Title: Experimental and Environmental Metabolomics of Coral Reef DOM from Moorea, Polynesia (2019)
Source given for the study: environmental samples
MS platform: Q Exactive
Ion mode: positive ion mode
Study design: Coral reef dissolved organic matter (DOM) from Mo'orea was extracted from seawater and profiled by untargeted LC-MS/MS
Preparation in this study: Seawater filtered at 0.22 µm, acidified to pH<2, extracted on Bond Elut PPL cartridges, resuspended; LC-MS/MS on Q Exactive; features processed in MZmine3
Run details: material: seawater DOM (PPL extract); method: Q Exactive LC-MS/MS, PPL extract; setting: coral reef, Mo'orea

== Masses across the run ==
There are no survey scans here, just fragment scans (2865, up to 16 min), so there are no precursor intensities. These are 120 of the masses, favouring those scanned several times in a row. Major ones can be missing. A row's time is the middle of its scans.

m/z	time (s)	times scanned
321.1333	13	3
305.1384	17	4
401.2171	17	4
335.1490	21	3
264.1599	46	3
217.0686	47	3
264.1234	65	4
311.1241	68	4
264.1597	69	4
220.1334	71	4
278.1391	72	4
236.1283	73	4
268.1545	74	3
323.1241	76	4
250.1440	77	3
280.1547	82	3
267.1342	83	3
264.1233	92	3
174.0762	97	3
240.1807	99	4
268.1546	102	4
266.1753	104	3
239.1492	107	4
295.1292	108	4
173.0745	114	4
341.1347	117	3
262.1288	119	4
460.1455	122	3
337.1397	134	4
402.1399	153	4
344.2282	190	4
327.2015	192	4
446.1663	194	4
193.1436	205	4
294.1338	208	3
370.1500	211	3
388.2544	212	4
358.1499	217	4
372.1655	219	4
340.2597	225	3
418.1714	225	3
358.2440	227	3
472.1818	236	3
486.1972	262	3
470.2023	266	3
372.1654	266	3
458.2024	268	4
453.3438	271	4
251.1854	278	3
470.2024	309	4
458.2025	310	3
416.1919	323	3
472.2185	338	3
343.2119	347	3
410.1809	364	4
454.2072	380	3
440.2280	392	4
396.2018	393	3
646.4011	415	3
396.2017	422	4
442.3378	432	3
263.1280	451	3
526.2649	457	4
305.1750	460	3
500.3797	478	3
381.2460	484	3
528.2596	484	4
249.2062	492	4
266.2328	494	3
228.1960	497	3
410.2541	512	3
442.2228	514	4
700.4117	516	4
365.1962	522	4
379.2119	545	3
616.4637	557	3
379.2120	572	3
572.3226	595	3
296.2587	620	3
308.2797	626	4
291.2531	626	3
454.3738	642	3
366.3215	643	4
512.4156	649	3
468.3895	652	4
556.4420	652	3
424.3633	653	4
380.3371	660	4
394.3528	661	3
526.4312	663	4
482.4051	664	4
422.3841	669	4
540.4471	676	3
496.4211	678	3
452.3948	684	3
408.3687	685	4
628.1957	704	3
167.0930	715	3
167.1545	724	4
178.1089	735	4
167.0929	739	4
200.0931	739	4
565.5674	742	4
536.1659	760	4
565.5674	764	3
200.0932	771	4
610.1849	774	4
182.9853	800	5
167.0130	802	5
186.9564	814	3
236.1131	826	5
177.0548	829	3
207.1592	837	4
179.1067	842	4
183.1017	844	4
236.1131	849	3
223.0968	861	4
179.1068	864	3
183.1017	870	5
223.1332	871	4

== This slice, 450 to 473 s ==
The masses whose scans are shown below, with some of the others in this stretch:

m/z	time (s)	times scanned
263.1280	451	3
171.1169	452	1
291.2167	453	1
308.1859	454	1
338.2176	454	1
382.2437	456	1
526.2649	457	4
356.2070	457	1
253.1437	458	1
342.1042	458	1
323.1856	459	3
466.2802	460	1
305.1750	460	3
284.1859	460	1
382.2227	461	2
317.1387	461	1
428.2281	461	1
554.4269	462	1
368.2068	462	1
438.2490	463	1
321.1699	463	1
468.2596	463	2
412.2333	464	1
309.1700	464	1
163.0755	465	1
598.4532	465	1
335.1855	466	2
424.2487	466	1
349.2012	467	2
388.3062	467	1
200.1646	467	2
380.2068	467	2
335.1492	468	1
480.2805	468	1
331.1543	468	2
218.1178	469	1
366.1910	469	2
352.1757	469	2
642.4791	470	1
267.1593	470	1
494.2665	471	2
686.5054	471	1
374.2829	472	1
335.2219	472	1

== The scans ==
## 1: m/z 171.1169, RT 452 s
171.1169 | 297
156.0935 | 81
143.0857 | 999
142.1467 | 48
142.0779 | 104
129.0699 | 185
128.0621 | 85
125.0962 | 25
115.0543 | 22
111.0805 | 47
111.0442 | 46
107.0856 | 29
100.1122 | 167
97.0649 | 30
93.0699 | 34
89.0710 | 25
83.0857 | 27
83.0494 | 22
The ion is C13H15+. Confidence 0.99.
Assigned peaks: 129.0699 C10H9+ (C3H6 lost); 142.0779 C11H10+•; 143.0857 C11H11+ (C2H4 lost); 171.1169 C13H15+ (precursor)

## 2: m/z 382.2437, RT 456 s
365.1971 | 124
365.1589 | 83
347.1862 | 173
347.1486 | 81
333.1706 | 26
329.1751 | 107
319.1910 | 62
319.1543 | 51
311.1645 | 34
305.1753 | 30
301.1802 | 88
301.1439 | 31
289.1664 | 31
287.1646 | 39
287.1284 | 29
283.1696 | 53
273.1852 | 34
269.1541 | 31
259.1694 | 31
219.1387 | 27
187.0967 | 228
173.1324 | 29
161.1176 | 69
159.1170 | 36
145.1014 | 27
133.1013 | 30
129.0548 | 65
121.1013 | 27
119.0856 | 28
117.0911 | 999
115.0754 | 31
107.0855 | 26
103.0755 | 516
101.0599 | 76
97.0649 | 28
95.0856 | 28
C17H36NO8+; most likely C17H32O8 as [M+NH4]+. No structure assigned. Confidence 0.96.
Assigned peaks: 101.0599 C5H9O2+; 103.0755 C5H11O2+; 117.0911 C6H13O2+; 129.0548 C6H9O3+; 161.1176 C8H17O3+; 187.0967 C9H15O4+

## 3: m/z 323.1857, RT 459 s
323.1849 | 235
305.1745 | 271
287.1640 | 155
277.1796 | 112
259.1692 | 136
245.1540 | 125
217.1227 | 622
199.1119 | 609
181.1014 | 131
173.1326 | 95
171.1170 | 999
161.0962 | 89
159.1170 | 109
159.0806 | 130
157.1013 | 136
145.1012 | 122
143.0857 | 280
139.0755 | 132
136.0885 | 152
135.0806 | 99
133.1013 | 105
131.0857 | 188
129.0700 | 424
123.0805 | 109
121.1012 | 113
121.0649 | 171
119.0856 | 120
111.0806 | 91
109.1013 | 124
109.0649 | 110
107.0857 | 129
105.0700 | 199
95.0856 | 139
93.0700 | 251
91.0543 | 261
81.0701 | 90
C18H27O5+; most likely C18H26O5 as [M+H]+. No structure assigned. Confidence 0.90.
Assigned peaks: 81.0701 C6H9+; 91.0543 C7H7+; 93.0700 C7H9+; 95.0856 C7H11+; 105.0700 C8H9+; 107.0857 C8H11+; 109.0649 C7H9O+; 109.1013 C8H13+; 111.0806 C7H11O+; 119.0856 C9H11+; 121.0649 C8H9O+; 121.1012 C9H13+; 123.0805 C8H11O+; 129.0700 C10H9+; 131.0857 C10H11+; 133.1013 C10H13+; 135.0806 C9H11O+; 136.0885 C9H12O+•; 139.0755 C8H11O2+; 143.0857 C11H11+; 145.1012 C11H13+; 157.1013 C12H13+; 159.0806 C11H11O+; 159.1170 C12H15+; 161.0962 C11H13O+; 171.1170 C13H15+; 173.1326 C13H17+; 217.1227 C14H17O2+; 245.1540 C16H21O2+ (C2H6O3 lost); 259.1692 C17H23O2+ (CH2O2 + H2O lost); 277.1796 C17H25O3+ (CH2O2 lost); 287.1640 C18H23O3+ (2 H2O lost); 305.1745 C18H25O4+ (H2O lost); 323.1849 C18H27O5+ (precursor)

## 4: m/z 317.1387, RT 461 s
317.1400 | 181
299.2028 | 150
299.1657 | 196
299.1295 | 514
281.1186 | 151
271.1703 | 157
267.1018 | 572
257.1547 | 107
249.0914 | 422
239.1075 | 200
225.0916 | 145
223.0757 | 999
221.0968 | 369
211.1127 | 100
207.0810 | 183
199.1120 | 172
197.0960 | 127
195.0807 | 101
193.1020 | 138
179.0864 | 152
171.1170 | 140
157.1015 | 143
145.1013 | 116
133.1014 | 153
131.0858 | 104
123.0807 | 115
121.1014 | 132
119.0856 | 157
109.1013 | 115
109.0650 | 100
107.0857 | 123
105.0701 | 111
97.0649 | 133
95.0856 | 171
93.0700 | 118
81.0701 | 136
The ion is C18H21O5+. Confidence 1.00.
Assigned peaks: 81.0701 C6H9+; 93.0700 C7H9+; 95.0856 C7H11+; 97.0649 C6H9O+; 105.0701 C8H9+; 107.0857 C8H11+; 109.0650 C7H9O+; 109.1013 C8H13+; 119.0856 C9H11+; 121.1014 C9H13+; 123.0807 C8H11O+; 131.0858 C10H11+; 133.1014 C10H13+; 145.1013 C11H13+; 157.1015 C12H13+; 171.1170 C13H15+; 179.0864 C14H11+; 193.1020 C15H13+; 195.0807 C14H11O+; 197.0960 C14H13O+; 199.1120 C14H15O+; 207.0810 C15H11O+; 211.1127 C15H15O+; 221.0968 C16H13O+; 223.0757 C15H11O2+; 225.0916 C15H13O2+ (C3H8O3 lost); 239.1075 C16H15O2+ (C2H6O3 lost); 249.0914 C17H13O2+; 267.1018 C17H15O3+; 317.1400 C18H21O5+ (precursor)

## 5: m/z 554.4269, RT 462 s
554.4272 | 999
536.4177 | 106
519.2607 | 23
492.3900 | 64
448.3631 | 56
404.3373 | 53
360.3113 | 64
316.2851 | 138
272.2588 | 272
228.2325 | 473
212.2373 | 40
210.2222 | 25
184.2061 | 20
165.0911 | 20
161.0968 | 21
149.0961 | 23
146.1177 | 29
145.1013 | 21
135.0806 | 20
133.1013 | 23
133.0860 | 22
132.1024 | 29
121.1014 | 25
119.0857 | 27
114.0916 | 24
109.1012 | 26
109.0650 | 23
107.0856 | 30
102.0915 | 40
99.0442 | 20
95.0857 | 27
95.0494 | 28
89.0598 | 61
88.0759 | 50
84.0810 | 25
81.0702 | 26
C28H60NO9+; most likely C28H59NO9 as [M+H]+. No structure assigned. This scan alone may not settle the call. Confidence 0.72.
Chance of each structure for C28H59NO9 [M+H]+: CCCCCCCCCCN(CCOCCOCCOCCO)CCOCCOCCOCCOCCO (in silico) (0.15); none of these (0.85)
Assigned peaks: 81.0702 C6H9+; 84.0810 C5H10N+; 88.0759 C4H10NO+; 89.0598 C4H9O2+; 95.0494 C6H7O+; 95.0857 C7H11+; 99.0442 C5H7O2+; 102.0915 C5H12NO+; 107.0856 C8H11+; 109.0650 C7H9O+; 109.1012 C8H13+; 114.0916 C6H12NO+; 119.0857 C9H11+; 121.1014 C9H13+; 132.1024 C6H14NO2+; 133.0860 C6H13O3+; 133.1013 C10H13+; 135.0806 C9H11O+; 145.1013 C11H13+; 146.1177 C7H16NO2+; 149.0961 C10H13O+; 161.0968 C11H13O+; 165.0911 C10H13O2+; 184.2061 C12H26N+; 210.2222 C14H28N+; 212.2373 C14H30N+; 228.2325 C14H30NO+; 272.2588 C16H34NO2+; 316.2851 C18H38NO3+; 360.3113 C20H42NO4+; 404.3373 C22H46NO5+; 448.3631 C24H50NO6+; 492.3900 C26H54NO7+ (C2H6O2 lost); 536.4177 C28H58NO8+ (H2O lost); 554.4272 C28H60NO9+ (precursor)

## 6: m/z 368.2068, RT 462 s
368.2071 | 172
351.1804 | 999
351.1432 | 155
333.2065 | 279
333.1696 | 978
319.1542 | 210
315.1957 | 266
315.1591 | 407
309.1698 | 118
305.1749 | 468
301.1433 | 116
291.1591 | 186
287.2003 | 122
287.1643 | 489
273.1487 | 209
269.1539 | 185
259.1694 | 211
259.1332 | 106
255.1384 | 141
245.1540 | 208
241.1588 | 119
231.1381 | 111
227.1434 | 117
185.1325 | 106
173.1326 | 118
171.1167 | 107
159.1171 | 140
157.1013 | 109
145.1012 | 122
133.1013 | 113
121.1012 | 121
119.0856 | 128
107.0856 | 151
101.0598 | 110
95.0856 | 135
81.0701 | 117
C19H30NO6+; most likely C19H26O6 as [M+NH4]+. No structure assigned. Confidence 0.99.
Assigned peaks: 81.0701 C6H9+; 95.0856 C7H11+; 101.0598 C5H9O2+; 107.0856 C8H11+; 119.0856 C9H11+; 121.1012 C9H13+; 133.1013 C10H13+; 145.1012 C11H13+; 157.1013 C12H13+; 159.1171 C12H15+; 171.1167 C13H15+; 173.1326 C13H17+; 185.1325 C14H17+; 227.1434 C16H19O+; 231.1381 C15H19O2+; 241.1588 C17H21O+; 245.1540 C16H21O2+; 255.1384 C17H19O2+; 259.1332 C16H19O3+; 259.1694 C17H23O2+; 269.1539 C18H21O2+; 273.1487 C17H21O3+; 287.1643 C18H23O3+; 291.1591 C17H23O4+ (C2H7NO2 lost); 301.1433 C18H21O4+; 305.1749 C18H25O4+ (CH5NO2 lost); 309.1698 C17H25O5+ (C2H5NO lost); 315.1591 C19H23O4+ (2 H2O + NH3 lost); 319.1542 C18H23O5+; 333.1696 C19H25O5+ (H2O + NH3 lost); 351.1804 C19H27O6+ (NH3 lost); 368.2071 C19H30NO6+ (precursor)

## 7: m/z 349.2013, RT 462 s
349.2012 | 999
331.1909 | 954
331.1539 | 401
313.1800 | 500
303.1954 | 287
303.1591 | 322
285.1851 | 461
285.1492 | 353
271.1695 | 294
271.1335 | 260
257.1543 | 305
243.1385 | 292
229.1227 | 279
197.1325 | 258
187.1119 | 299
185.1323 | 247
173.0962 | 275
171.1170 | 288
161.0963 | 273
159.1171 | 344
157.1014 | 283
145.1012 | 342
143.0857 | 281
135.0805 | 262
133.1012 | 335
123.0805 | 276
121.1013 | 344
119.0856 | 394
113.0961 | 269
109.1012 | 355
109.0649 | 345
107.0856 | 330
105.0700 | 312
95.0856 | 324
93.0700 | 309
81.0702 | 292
The ion is C20H29O5+. Confidence 1.00.
Assigned peaks: 81.0702 C6H9+; 93.0700 C7H9+; 95.0856 C7H11+; 105.0700 C8H9+; 107.0856 C8H11+; 109.0649 C7H9O+; 109.1012 C8H13+; 113.0961 C7H13O+; 119.0856 C9H11+; 121.1013 C9H13+; 123.0805 C8H11O+; 133.1012 C10H13+; 135.0805 C9H11O+; 143.0857 C11H11+; 145.1012 C11H13+; 157.1014 C12H13+; 159.1171 C12H15+; 161.0963 C11H13O+; 171.1170 C13H15+; 173.0962 C12H13O+; 185.1323 C14H17+; 187.1119 C13H15O+; 197.1325 C15H17+; 229.1227 C15H17O2+; 243.1385 C16H19O2+; 257.1543 C17H21O2+ (C3H8O3 lost); 271.1335 C17H19O3+; 271.1695 C18H23O2+ (C2H6O3 lost); 285.1492 C18H21O3+; 285.1851 C19H25O2+ (CH2O2 + H2O lost); 303.1591 C18H23O4+ (C2H6O lost); 303.1954 C19H27O3+ (CH2O2 lost); 313.1800 C20H25O3+ (2 H2O lost); 331.1909 C20H27O4+ (H2O lost); 349.2012 C20H29O5+ (precursor)

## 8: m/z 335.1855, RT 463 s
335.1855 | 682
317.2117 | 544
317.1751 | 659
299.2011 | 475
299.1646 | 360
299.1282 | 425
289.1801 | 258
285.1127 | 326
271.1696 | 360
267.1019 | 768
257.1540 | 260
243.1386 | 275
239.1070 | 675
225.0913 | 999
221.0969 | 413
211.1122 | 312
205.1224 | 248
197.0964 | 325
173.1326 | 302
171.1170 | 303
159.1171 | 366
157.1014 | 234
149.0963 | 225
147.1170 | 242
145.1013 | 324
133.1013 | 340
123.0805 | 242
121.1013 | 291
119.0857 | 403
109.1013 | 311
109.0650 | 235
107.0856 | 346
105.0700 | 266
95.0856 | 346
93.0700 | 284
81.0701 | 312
Best ion formula, uncertain: C19H27O5+. Confidence 0.82.
Assigned peaks: 81.0701 C6H9+; 93.0700 C7H9+; 95.0856 C7H11+; 105.0700 C8H9+; 107.0856 C8H11+; 109.0650 C7H9O+; 109.1013 C8H13+; 119.0857 C9H11+; 121.1013 C9H13+; 123.0805 C8H11O+; 133.1013 C10H13+; 145.1013 C11H13+; 147.1170 C11H15+; 149.0963 C10H13O+; 157.1014 C12H13+; 159.1171 C12H15+; 171.1170 C13H15+; 173.1326 C13H17+; 205.1224 C13H17O2+; 221.0969 C16H13O+; 239.1070 C16H15O2+; 243.1386 C16H19O2+ (C3H8O3 lost); 257.1540 C17H21O2+ (C2H6O3 lost); 271.1696 C18H23O2+ (CH2O2 + H2O lost); 289.1801 C18H25O3+ (CH2O2 lost); 299.1646 C19H23O3+ (2 H2O lost); 317.1751 C19H25O4+ (H2O lost); 335.1855 C19H27O5+ (precursor)

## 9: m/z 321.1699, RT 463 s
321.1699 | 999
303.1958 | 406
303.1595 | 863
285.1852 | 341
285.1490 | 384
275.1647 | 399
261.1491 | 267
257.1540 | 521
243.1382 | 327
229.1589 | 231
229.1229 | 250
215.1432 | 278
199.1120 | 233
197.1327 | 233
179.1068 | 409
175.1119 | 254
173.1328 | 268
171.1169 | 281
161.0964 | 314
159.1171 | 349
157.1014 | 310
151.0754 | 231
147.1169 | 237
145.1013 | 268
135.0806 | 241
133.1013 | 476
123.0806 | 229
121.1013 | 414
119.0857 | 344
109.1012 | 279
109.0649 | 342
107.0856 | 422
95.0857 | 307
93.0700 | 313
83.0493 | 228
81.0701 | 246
The ion is C18H25O5+. Confidence 0.96.
Assigned peaks: 81.0701 C6H9+; 83.0493 C5H7O+; 93.0700 C7H9+; 95.0857 C7H11+; 107.0856 C8H11+; 109.0649 C7H9O+; 109.1012 C8H13+; 119.0857 C9H11+; 121.1013 C9H13+; 123.0806 C8H11O+; 133.1013 C10H13+; 135.0806 C9H11O+; 145.1013 C11H13+; 147.1169 C11H15+; 151.0754 C9H11O2+; 157.1014 C12H13+; 159.1171 C12H15+; 161.0964 C11H13O+; 171.1169 C13H15+; 173.1328 C13H17+; 175.1119 C12H15O+; 179.1068 C11H15O2+; 197.1327 C15H17+; 199.1120 C14H15O+; 215.1432 C15H19O+; 229.1229 C15H17O2+ (C3H8O3 lost); 229.1589 C16H21O+ (C2H4O4 lost); 243.1382 C16H19O2+ (C2H6O3 lost); 257.1540 C17H21O2+ (CH2O2 + H2O lost); 261.1491 C16H21O3+ (C2H4O2 lost); 275.1647 C17H23O3+ (CH2O2 lost); 285.1490 C18H21O3+ (2 H2O lost); 303.1595 C18H23O4+ (H2O lost); 321.1699 C18H25O5+ (precursor)

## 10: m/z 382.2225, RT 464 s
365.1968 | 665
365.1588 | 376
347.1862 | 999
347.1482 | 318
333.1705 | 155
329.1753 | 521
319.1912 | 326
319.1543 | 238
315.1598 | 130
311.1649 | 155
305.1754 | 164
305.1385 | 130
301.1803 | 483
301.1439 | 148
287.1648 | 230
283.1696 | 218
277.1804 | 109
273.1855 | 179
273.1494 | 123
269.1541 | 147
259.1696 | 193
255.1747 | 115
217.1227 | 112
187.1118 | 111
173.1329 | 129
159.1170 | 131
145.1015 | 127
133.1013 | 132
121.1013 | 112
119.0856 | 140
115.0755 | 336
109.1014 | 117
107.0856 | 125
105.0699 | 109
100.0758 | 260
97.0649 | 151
The ion is C20H32NO6+. Confidence 1.00.
Assigned peaks: 97.0649 C6H9O+; 105.0699 C8H9+; 107.0856 C8H11+; 109.1014 C8H13+; 115.0755 C6H11O2+; 119.0856 C9H11+; 121.1013 C9H13+; 133.1013 C10H13+; 145.1015 C11H13+; 159.1170 C12H15+; 173.1329 C13H17+; 187.1118 C13H15O+; 217.1227 C14H17O2+; 255.1747 C18H23O+; 259.1696 C17H23O2+; 269.1541 C18H21O2+; 273.1494 C17H21O3+; 273.1855 C18H25O2+; 277.1804 C17H25O3+; 283.1696 C19H23O2+; 287.1648 C18H23O3+; 301.1439 C18H21O4+; 301.1803 C19H25O3+; 305.1385 C17H21O5+; 305.1754 C18H25O4+ (C2H7NO2 lost); 311.1649 C20H23O3+; 315.1598 C19H23O4+; 319.1543 C18H23O5+; 319.1912 C19H27O4+ (CH5NO2 lost); 329.1753 C20H25O4+ (2 H2O + NH3 lost); 333.1705 C19H25O5+; 347.1862 C20H27O5+ (H2O + NH3 lost); 365.1968 C20H29O6+ (NH3 lost)

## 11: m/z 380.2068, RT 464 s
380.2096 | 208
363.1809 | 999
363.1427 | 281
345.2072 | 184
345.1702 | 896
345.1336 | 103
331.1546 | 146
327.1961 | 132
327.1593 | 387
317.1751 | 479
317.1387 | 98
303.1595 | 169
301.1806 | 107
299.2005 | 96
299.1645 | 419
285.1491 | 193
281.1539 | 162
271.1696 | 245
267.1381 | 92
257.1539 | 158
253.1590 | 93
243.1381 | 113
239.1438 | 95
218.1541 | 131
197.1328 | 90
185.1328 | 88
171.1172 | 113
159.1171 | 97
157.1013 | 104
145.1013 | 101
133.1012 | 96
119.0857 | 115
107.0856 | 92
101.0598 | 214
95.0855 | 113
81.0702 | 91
C20H30NO6+; most likely C20H26O6 as [M+NH4]+. No structure assigned. Confidence 0.98.
Assigned peaks: 81.0702 C6H9+; 95.0855 C7H11+; 101.0598 C5H9O2+; 107.0856 C8H11+; 119.0857 C9H11+; 133.1012 C10H13+; 145.1013 C11H13+; 157.1013 C12H13+; 159.1171 C12H15+; 171.1172 C13H15+; 185.1328 C14H17+; 197.1328 C15H17+; 218.1541 C14H20NO+; 239.1438 C17H19O+; 243.1381 C16H19O2+; 253.1590 C18H21O+; 257.1539 C17H21O2+; 267.1381 C18H19O2+; 271.1696 C18H23O2+; 281.1539 C19H21O2+; 285.1491 C18H21O3+; 299.1645 C19H23O3+; 301.1806 C19H25O3+ (CH5NO3 lost); 303.1595 C18H23O4+ (C2H7NO2 lost); 317.1387 C18H21O5+; 317.1751 C19H25O4+ (CH5NO2 lost); 327.1593 C20H23O4+ (2 H2O + NH3 lost); 331.1546 C19H23O5+; 345.1702 C20H25O5+ (H2O + NH3 lost); 363.1809 C20H27O6+ (NH3 lost); 380.2096 C20H30NO6+ (precursor)

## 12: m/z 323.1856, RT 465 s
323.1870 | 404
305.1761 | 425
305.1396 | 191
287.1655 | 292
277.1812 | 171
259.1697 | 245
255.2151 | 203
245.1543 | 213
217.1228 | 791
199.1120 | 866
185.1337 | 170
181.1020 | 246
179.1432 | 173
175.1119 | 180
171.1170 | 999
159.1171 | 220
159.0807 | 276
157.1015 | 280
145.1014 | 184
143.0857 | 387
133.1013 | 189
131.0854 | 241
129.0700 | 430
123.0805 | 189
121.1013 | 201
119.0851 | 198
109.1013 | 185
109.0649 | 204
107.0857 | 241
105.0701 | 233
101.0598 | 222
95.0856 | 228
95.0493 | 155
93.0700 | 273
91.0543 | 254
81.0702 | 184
C18H27O5+; most likely C18H26O5 as [M+H]+. No structure assigned. Confidence 0.89.
Assigned peaks: 81.0702 C6H9+; 91.0543 C7H7+; 93.0700 C7H9+; 95.0493 C6H7O+; 95.0856 C7H11+; 101.0598 C5H9O2+; 105.0701 C8H9+; 107.0857 C8H11+; 109.0649 C7H9O+; 109.1013 C8H13+; 119.0851 C9H11+; 121.1013 C9H13+; 123.0805 C8H11O+; 129.0700 C10H9+; 131.0854 C10H11+; 133.1013 C10H13+; 143.0857 C11H11+; 145.1014 C11H13+; 157.1015 C12H13+; 159.0807 C11H11O+; 159.1171 C12H15+; 171.1170 C13H15+; 175.1119 C12H15O+; 179.1432 C12H19O+; 217.1228 C14H17O2+; 245.1543 C16H21O2+ (C2H6O3 lost); 259.1697 C17H23O2+ (CH2O2 + H2O lost); 323.1870 C18H27O5+ (precursor)

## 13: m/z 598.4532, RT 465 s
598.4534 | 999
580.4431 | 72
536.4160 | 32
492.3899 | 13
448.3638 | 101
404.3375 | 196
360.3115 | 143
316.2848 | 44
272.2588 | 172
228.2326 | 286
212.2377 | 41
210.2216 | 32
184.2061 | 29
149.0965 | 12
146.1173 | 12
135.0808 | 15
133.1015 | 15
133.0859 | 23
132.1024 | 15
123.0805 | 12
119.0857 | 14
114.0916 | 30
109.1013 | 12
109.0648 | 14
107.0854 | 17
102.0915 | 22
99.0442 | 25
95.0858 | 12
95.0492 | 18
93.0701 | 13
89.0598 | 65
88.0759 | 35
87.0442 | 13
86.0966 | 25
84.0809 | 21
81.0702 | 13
Neutral losses: H2O to 580.4431. Candidate ion formulas, none certain: C30H64NO10+, score 0.88. Top candidate: [M+H]+ of C30H63NO10. If C30H64NO10+: fragments: 580.4431 C30H62NO9+, 536.4160 C28H58NO8+, 492.3899 C26H54NO7+, 448.3638 C24H50NO6+, 404.3375 C22H46NO5+, 360.3115 C20H42NO4+, 316.2848 C18H38NO3+, 272.2588 C16H34NO2+, 228.2326 C14H30NO+, 212.2377 C14H30N+, 210.2216 C14H28N+, 184.2061 C12H26N+, 149.0965 C10H13O+, 146.1173 C7H16NO2+, 135.0808 C9H11O+, 133.1015 C10H13+, 133.0859 C6H13O3+, 132.1024 C6H14NO2+, 123.0805 C8H11O+, 119.0857 C9H11+, 114.0916 C6H12NO+, 109.1013 C8H13+, 109.0648 C7H9O+, 107.0854 C8H11+, 102.0915 C5H12NO+, 99.0442 C5H7O2+, 95.0858 C7H11+, 95.0492 C6H7O+, 93.0701 C7H9+, 89.0598 C4H9O2+, 88.0759 C4H10NO+, 87.0442 C4H7O2+, 86.0966 C5H12N+, 84.0809 C5H10N+, 81.0702 C6H9+.

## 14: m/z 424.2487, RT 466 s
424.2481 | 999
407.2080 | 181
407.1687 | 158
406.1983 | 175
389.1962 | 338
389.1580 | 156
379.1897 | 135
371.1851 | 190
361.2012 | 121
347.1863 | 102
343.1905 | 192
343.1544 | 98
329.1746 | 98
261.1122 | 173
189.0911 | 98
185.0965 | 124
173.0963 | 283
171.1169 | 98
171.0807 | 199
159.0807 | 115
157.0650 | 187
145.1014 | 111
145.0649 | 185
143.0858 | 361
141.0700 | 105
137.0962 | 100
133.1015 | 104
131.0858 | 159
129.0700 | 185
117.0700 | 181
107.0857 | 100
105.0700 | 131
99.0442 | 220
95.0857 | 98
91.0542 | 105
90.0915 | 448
By mass alone: 171.1169 C13H15+, 145.1014 C11H13+, 143.0858 C11H11+, 141.0700 C11H9+, 137.0962 C9H13O+, 133.1015 C10H13+, 131.0858 C10H11+, 129.0700 C10H9+, 117.0700 C9H9+, 107.0857 C8H11+, 105.0700 C8H9+, 99.0442 C5H7O2+, 95.0857 C7H11+, 91.0542 C7H7+, 90.0915 C4H12NO+.

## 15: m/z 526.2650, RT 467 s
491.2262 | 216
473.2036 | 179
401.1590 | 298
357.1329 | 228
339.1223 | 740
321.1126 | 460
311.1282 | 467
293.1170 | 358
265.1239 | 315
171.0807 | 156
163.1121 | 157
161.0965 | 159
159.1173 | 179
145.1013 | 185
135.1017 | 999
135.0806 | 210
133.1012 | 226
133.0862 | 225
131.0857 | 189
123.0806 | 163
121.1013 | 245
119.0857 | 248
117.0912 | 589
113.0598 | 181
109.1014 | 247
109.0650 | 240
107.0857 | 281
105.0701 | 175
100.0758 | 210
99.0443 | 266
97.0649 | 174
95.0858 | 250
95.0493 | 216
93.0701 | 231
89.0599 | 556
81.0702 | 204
The ion is C26H40NO10+. Confidence 0.91.
Assigned peaks: 81.0702 C6H9+; 89.0599 C4H9O2+; 93.0701 C7H9+; 95.0493 C6H7O+; 95.0858 C7H11+; 97.0649 C6H9O+; 99.0443 C5H7O2+; 105.0701 C8H9+; 107.0857 C8H11+; 109.0650 C7H9O+; 109.1014 C8H13+; 113.0598 C6H9O2+; 117.0912 C6H13O2+; 119.0857 C9H11+; 121.1013 C9H13+; 123.0806 C8H11O+; 131.0857 C10H11+; 133.0862 C6H13O3+; 133.1012 C10H13+; 135.0806 C9H11O+; 135.1017 C6H15O3+; 145.1013 C11H13+; 159.1173 C12H15+; 161.0965 C11H13O+; 163.1121 C11H15O+; 171.0807 C12H11O+

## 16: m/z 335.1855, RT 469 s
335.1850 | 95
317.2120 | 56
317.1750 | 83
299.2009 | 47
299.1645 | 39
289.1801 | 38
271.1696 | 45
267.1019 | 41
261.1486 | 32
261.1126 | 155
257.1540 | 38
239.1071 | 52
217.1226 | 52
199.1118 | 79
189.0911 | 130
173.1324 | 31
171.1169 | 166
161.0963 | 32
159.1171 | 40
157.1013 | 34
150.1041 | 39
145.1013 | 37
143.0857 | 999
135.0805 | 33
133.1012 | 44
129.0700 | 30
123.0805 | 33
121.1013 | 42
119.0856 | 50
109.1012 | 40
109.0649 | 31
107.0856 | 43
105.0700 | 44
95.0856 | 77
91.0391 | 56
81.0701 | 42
The ion is C19H27O5+. Confidence 1.00.
Assigned peaks: 81.0701 C6H9+; 91.0391 C3H7O3+; 95.0856 C7H11+; 105.0700 C8H9+; 107.0856 C8H11+; 119.0856 C9H11+; 121.1013 C9H13+; 133.1012 C10H13+; 143.0857 C11H11+; 171.1169 C13H15+; 189.0911 C12H13O2+; 199.1118 C14H15O+; 217.1226 C14H17O2+; 239.1071 C16H15O2+; 261.1126 C15H17O4+ (C4H10O lost); 271.1696 C18H23O2+ (CH2O2 + H2O lost); 317.1750 C19H25O4+ (H2O lost); 335.1850 C19H27O5+ (precursor)

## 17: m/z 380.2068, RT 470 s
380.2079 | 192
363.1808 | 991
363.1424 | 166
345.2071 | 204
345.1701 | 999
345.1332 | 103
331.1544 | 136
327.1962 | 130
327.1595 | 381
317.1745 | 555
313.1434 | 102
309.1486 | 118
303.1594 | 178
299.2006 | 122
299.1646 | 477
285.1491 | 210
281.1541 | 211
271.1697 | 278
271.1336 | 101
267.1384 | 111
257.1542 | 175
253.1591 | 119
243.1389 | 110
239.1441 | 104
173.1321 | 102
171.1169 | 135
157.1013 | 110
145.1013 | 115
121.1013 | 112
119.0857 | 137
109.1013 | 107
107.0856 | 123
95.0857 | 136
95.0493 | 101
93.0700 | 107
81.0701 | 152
C20H30NO6+; most likely C20H26O6 as [M+NH4]+. No structure assigned. Confidence 0.97.
Assigned peaks: 81.0701 C6H9+; 93.0700 C7H9+; 95.0493 C6H7O+; 95.0857 C7H11+; 107.0856 C8H11+; 109.1013 C8H13+; 119.0857 C9H11+; 121.1013 C9H13+; 145.1013 C11H13+; 157.1013 C12H13+; 171.1169 C13H15+; 173.1321 C13H17+; 239.1441 C17H19O+; 243.1389 C16H19O2+; 253.1591 C18H21O+; 257.1542 C17H21O2+; 267.1384 C18H19O2+; 271.1336 C17H19O3+; 271.1697 C18H23O2+; 281.1541 C19H21O2+; 285.1491 C18H21O3+; 299.1646 C19H23O3+; 303.1594 C18H23O4+ (C2H7NO2 lost); 309.1486 C20H21O3+; 313.1434 C19H21O4+; 317.1745 C19H25O4+ (CH5NO2 lost); 327.1595 C20H23O4+ (2 H2O + NH3 lost); 331.1544 C19H23O5+; 345.1701 C20H25O5+ (H2O + NH3 lost); 363.1808 C20H27O6+ (NH3 lost); 380.2079 C20H30NO6+ (precursor)

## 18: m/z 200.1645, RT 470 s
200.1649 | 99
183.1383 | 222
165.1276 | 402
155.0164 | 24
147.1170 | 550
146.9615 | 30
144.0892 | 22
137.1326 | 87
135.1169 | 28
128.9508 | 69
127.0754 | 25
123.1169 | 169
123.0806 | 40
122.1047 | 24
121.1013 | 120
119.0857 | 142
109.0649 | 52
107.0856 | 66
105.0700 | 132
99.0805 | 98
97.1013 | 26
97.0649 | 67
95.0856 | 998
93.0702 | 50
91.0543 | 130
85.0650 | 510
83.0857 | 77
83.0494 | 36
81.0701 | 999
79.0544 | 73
The ion is C11H22NO2+. Confidence 0.96.
Assigned peaks: 79.0544 C6H7+; 81.0701 C6H9+; 83.0857 C6H11+; 85.0650 C5H9O+; 91.0543 C7H7+; 93.0702 C7H9+; 95.0856 C7H11+; 97.0649 C6H9O+; 99.0805 C6H11O+; 105.0700 C8H9+; 107.0856 C8H11+; 109.0649 C7H9O+; 119.0857 C9H11+; 121.1013 C9H13+; 123.0806 C8H11O+; 123.1169 C9H15+ (C2H7NO2 lost); 137.1326 C10H17+ (CH5NO2 lost); 147.1170 C11H15+ (2 H2O + NH3 lost); 165.1276 C11H17O+ (H2O + NH3 lost); 183.1383 C11H19O2+ (NH3 lost); 200.1649 C11H22NO2+ (precursor)

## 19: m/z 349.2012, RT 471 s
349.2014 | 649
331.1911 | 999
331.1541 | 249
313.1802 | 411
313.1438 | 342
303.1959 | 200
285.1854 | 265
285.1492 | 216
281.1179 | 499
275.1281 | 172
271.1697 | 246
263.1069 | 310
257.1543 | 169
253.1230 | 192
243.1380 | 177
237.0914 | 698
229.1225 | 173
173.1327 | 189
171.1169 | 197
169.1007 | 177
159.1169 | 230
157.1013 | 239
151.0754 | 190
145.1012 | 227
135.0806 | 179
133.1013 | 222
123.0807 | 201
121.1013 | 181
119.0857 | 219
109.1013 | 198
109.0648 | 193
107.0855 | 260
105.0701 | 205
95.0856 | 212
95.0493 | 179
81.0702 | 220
The ion is C20H29O5+. Confidence 1.00.
Assigned peaks: 81.0702 C6H9+; 95.0493 C6H7O+; 95.0856 C7H11+; 105.0701 C8H9+; 107.0855 C8H11+; 109.0648 C7H9O+; 109.1013 C8H13+; 119.0857 C9H11+; 121.1013 C9H13+; 123.0807 C8H11O+; 133.1013 C10H13+; 135.0806 C9H11O+; 145.1012 C11H13+; 151.0754 C9H11O2+; 157.1013 C12H13+; 159.1169 C12H15+; 169.1007 C13H13+; 171.1169 C13H15+; 173.1327 C13H17+; 229.1225 C15H17O2+; 243.1380 C16H19O2+; 253.1230 C17H17O2+; 257.1543 C17H21O2+ (C3H8O3 lost); 271.1697 C18H23O2+ (C2H6O3 lost); 275.1281 C16H19O4+ (C4H10O lost); 285.1492 C18H21O3+; 285.1854 C19H25O2+ (CH2O2 + H2O lost); 303.1959 C19H27O3+ (CH2O2 lost); 313.1802 C20H25O3+ (2 H2O lost); 331.1911 C20H27O4+ (H2O lost); 349.2014 C20H29O5+ (precursor)

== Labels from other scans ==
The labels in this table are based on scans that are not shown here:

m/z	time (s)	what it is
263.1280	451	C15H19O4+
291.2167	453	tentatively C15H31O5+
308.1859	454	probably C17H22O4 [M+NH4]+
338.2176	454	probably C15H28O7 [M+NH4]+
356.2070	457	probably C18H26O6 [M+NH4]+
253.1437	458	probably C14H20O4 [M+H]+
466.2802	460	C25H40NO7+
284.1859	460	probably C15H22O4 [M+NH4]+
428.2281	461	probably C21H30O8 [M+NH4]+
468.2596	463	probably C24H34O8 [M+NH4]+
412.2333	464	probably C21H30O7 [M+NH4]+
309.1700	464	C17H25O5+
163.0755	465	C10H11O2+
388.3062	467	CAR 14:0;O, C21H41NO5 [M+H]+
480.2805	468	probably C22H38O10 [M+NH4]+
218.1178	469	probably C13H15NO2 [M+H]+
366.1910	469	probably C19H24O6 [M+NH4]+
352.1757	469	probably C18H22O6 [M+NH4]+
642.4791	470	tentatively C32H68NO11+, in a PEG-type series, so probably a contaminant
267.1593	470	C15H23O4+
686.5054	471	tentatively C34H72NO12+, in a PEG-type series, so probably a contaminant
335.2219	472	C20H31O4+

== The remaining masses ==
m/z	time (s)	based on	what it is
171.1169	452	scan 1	C13H15+
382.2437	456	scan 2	probably C17H32O8 [M+NH4]+
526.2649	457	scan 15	C26H40NO10+
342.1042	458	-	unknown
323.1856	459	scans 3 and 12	probably C18H26O5 [M+H]+
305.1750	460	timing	probably [M+H-H2O]+ of the molecule that gives 323.1856 (C18H26O5)
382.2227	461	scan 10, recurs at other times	C20H32NO6+ (perhaps background, or a peak's tail)
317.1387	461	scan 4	C18H21O5+
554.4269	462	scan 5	probably C28H59NO9 [M+H]+, in a PEG-type series, so probably a contaminant
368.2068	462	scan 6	probably C19H26O6 [M+NH4]+
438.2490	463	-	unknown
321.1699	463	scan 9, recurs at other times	C18H25O5+ (perhaps background, or a peak's tail)
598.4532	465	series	probably a PEG-type polymer or detergent, in a series with steps of C2H4O
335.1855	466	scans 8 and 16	tentatively C19H27O5+
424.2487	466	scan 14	unknown
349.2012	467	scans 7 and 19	C20H29O5+
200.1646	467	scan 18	C11H22NO2+
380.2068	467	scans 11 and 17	probably C20H26O6 [M+NH4]+
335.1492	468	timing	probably [M+H]+ of the molecule that gives 352.1757 (C18H22O6)
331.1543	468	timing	probably [M+H-H2O]+ of the molecule that gives 366.1910 (C19H24O6)
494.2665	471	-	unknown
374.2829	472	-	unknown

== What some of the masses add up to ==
- At 459 s, 2 masses probably come from one molecule, C18H26O5: 323.1856 [M+H]+ and 305.1750 [M+H-H2O]+.
- At 469 s, 2 masses probably come from one molecule, C19H24O6: 366.1910 [M+NH4]+ and 331.1543 [M+H-H2O]+.
- At 469 s, 2 masses probably come from one molecule, C18H22O6: 352.1757 [M+NH4]+ and 335.1492 [M+H]+.